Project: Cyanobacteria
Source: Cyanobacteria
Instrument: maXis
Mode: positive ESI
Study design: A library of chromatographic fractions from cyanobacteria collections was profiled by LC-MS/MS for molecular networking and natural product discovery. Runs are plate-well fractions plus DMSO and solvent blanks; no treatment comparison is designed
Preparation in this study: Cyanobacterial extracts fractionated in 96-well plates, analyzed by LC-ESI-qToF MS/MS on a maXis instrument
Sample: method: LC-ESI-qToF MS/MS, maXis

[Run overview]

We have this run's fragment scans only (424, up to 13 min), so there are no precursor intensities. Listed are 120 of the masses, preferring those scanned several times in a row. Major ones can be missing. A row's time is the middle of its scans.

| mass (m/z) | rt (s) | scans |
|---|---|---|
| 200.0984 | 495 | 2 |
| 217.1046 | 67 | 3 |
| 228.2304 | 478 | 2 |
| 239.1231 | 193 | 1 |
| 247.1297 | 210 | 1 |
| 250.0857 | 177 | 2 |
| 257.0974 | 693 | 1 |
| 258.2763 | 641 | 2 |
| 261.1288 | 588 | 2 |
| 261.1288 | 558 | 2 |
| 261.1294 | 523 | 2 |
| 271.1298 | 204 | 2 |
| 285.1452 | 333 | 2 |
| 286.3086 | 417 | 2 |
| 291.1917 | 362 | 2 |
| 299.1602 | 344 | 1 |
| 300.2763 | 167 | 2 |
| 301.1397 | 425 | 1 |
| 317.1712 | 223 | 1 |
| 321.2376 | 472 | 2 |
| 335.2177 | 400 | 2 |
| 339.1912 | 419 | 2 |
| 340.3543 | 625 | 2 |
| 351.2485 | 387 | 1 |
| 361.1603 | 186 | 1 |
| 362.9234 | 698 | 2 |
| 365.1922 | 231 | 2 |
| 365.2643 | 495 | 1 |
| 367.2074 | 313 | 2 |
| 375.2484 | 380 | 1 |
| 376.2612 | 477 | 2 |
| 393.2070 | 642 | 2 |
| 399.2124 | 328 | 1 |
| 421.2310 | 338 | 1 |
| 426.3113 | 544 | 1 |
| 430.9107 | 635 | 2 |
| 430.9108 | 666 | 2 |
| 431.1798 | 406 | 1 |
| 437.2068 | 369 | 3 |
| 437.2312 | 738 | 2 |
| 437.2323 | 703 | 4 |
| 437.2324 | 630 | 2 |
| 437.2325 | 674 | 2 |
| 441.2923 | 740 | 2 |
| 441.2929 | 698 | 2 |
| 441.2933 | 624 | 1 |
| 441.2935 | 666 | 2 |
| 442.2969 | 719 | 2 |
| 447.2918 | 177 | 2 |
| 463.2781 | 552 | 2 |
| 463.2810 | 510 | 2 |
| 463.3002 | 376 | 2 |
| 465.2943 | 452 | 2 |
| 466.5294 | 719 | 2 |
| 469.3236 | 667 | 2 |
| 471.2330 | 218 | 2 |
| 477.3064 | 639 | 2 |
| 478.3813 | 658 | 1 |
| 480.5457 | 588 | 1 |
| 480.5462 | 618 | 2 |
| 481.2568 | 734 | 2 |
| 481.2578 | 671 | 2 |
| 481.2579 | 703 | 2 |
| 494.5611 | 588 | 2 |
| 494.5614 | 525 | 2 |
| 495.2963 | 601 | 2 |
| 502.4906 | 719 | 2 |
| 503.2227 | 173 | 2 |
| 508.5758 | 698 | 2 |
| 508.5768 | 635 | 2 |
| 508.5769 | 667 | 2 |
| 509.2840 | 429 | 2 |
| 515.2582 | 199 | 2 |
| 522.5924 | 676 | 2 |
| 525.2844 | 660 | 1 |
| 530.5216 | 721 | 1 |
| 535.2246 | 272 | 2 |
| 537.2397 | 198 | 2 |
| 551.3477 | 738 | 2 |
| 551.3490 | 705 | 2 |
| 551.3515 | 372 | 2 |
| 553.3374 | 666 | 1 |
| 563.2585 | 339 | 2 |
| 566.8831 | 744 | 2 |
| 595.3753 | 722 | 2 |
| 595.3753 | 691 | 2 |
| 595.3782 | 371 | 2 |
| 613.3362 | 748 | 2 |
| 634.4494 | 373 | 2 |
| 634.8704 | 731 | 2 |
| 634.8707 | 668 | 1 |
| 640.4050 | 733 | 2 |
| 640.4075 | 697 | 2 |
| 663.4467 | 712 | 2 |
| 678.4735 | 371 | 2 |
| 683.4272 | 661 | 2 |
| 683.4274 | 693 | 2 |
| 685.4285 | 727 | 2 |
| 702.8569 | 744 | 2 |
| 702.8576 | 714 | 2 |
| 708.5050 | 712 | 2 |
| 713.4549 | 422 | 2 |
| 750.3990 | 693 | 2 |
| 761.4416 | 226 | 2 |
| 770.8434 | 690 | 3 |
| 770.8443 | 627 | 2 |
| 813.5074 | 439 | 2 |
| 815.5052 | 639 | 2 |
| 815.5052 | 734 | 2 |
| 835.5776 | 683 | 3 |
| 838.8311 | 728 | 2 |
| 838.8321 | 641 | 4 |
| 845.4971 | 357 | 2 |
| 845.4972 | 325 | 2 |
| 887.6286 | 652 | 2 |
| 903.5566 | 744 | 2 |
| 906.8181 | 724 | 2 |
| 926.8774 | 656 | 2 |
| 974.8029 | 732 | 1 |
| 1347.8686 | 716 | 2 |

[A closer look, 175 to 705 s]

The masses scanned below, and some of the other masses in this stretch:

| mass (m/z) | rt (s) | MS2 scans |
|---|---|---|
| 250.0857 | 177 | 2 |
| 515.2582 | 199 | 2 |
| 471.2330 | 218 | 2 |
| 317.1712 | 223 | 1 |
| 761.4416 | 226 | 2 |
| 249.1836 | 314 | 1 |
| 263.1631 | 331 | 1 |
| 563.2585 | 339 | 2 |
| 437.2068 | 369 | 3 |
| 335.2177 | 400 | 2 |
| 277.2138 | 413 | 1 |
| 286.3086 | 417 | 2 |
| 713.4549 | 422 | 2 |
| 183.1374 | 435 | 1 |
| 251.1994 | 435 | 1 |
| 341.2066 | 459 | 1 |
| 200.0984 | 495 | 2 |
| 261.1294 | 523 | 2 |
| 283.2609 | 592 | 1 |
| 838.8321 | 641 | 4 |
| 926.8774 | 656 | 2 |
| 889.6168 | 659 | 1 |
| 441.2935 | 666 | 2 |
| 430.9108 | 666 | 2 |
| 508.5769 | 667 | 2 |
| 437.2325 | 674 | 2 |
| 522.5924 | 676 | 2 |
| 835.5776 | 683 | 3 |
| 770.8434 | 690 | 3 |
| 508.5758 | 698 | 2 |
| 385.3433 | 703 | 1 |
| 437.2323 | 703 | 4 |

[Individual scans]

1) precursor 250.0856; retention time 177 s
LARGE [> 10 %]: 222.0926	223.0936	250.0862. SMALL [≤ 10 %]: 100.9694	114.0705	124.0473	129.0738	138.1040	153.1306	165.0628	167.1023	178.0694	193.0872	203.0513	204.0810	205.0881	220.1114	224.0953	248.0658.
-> Best ion formula, uncertain: C16H12NO2+.
Peaks: m/z 204.0810 C15H10N+; m/z 222.0926 C15H12NO+; m/z 250.0862 C16H12NO2+ (precursor)

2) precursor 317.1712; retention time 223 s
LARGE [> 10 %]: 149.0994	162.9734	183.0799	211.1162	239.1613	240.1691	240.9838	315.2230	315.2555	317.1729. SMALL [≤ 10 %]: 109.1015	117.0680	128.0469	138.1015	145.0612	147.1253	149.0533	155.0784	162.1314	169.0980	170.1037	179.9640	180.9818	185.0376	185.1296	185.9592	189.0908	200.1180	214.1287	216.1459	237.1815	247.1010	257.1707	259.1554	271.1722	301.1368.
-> Best ion formula, uncertain: C17H26NaO4+. This ion alone may not settle the call.

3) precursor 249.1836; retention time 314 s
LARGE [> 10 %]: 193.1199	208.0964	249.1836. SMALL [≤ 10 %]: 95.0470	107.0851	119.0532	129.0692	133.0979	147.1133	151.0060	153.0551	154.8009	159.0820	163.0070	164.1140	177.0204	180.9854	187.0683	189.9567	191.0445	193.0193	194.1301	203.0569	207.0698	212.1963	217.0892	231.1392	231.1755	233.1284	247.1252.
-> Best ion formula, uncertain: C16H25O2+. This scan alone may not settle the call.

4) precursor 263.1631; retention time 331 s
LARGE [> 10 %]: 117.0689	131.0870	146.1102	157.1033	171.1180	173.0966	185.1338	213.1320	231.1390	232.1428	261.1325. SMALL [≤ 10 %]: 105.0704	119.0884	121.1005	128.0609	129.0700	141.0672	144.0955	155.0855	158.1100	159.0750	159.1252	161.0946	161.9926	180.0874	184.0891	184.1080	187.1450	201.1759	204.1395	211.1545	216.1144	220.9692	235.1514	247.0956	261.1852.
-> Best ion formula, uncertain: C16H23O3+.
Peaks: m/z 105.0704 C8H9+; m/z 117.0689 C9H9+; m/z 121.1005 C9H13+; m/z 129.0700 C10H9+; m/z 131.0870 C10H11+; m/z 161.0946 C11H13O+; m/z 171.1180 C13H15+; m/z 173.0966 C12H13O+; m/z 185.1338 C14H17+; m/z 231.1390 C15H19O2+

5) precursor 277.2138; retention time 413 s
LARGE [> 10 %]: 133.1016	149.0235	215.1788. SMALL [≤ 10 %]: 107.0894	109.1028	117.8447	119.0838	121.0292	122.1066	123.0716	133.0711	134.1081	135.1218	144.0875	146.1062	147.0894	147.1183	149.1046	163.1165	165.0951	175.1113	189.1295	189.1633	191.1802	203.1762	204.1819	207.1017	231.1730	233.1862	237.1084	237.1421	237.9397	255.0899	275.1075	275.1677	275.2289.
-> Best ion formula, uncertain: C18H29O2+. This scan alone may not settle the call. Some main peaks are unassigned, so the spectrum may be mixed.

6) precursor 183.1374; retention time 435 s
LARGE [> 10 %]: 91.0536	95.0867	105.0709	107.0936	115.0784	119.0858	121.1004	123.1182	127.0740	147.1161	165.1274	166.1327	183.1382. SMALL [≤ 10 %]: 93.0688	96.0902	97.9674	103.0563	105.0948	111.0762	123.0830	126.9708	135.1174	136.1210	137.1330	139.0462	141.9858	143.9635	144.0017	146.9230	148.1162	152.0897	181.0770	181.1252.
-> Ion C11H19O2+, likely [M+H]+ of C11H18O2; structure open. Class: Lactones.
Structure candidates for C11H18O2 [M+H]+, most likely first: 4,7-dimethyl-3,4,4a,5,6,7,8,8a-octahydrochromen-2-one, CC1CCC2C(C)CC(=O)OC2C1, p=0.14; 6-(3-hexenyl)tetrahydro-2H-pyran-2-one, CCC=CCCC1CCCC(=O)O1, p=0.07; 4-Hydroxy-4-methyl-7-decenoic acid gamma-lactone, CCC=CCCC1(C)CCC(=O)O1, p=0.06; not listed, p=0.73
Peaks: m/z 91.0536 C7H7+; m/z 93.0688 C7H9+; m/z 95.0867 C7H11+; m/z 105.0709 C8H9+; m/z 119.0858 C9H11+; m/z 121.1004 C9H13+; m/z 123.1182 C9H15+; m/z 127.0740 C7H11O2+; m/z 135.1174 C10H15+; m/z 137.1330 C10H17+; m/z 147.1161 C11H15+; m/z 165.1274 C11H17O+; m/z 183.1382 C11H19O2+ (precursor)

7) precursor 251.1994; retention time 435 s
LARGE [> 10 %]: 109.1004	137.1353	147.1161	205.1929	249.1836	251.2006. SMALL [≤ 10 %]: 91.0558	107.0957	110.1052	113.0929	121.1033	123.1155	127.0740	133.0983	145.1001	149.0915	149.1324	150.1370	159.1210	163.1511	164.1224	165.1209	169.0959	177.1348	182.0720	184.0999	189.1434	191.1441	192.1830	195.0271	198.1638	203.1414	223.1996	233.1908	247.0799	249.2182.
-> Best ion formula, uncertain: C16H27O2+.

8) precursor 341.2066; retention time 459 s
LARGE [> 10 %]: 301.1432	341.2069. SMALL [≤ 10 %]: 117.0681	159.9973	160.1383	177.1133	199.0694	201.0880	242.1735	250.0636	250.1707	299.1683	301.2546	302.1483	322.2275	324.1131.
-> Best ion formula, uncertain: C20H30NaO3+. This ion alone may not settle the call.

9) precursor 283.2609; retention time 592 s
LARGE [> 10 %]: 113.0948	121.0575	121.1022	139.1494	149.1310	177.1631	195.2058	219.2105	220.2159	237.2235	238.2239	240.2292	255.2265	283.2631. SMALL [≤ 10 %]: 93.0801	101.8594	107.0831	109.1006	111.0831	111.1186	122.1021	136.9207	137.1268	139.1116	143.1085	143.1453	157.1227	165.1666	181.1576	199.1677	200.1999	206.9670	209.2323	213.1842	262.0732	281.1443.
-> Probably FA 16:1 ethyl ester, C18H34O2, as [M+H]+.
Peaks: m/z 109.1006 C8H13+; m/z 111.1186 C8H15+; m/z 113.0948 C7H13O+; m/z 121.1022 C9H13+; m/z 139.1116 C9H15O+; m/z 139.1494 C10H19+; m/z 143.1085 C8H15O2+; m/z 149.1310 C11H17+; m/z 157.1227 C9H17O2+; m/z 181.1576 C12H21O+; m/z 199.1677 C12H23O2+; m/z 213.1842 C13H25O2+; m/z 219.2105 C16H27+; m/z 237.2235 C16H29O+; m/z 283.2631 C18H35O2+ (precursor)

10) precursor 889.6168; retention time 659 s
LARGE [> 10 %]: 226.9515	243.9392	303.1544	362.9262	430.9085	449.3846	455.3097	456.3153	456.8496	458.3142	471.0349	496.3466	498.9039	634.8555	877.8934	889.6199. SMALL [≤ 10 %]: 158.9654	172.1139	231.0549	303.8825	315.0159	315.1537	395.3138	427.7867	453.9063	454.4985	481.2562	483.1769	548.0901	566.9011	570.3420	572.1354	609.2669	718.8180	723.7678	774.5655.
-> Best ion formula, uncertain: C46H90NaO14+. This ion alone may not settle the call.

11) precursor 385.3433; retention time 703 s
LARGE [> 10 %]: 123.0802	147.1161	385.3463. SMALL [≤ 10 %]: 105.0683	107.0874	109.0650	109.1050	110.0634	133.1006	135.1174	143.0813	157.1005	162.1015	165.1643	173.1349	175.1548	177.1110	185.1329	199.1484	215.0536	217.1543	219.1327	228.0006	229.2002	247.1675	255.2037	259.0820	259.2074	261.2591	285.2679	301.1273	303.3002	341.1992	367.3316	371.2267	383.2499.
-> Best ion formula, uncertain: C27H45O+. This scan alone may not settle the call.

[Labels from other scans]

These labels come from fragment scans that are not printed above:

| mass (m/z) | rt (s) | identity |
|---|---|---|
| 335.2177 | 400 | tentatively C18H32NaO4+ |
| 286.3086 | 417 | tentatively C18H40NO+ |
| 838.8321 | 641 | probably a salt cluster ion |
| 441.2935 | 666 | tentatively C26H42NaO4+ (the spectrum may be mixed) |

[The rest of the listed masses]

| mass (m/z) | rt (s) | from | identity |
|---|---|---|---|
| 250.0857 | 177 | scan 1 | tentatively C16H12NO2+ |
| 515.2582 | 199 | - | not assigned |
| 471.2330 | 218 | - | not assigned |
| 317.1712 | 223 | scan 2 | tentatively C17H26NaO4+ |
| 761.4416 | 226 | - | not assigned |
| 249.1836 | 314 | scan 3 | tentatively C16H25O2+ |
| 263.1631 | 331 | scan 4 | tentatively C16H23O3+ |
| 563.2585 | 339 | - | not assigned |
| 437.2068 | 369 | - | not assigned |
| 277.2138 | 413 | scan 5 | tentatively C18H29O2+ (the spectrum may be mixed) |
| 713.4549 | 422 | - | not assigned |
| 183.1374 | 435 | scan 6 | probably C11H18O2 [M+H]+ |
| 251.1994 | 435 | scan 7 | tentatively C16H27O2+ |
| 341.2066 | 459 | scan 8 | tentatively C20H30NaO3+ |
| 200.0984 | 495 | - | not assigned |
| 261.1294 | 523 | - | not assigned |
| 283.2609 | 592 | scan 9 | likely FA 16:1 ethyl ester, C18H34O2 [M+H]+ |
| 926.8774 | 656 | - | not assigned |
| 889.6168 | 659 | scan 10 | tentatively C46H90NaO14+ |
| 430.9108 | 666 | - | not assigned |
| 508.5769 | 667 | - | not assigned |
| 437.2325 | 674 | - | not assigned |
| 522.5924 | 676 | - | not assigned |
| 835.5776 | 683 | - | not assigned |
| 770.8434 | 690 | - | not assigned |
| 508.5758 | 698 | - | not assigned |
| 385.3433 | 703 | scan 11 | tentatively C27H45O+ |
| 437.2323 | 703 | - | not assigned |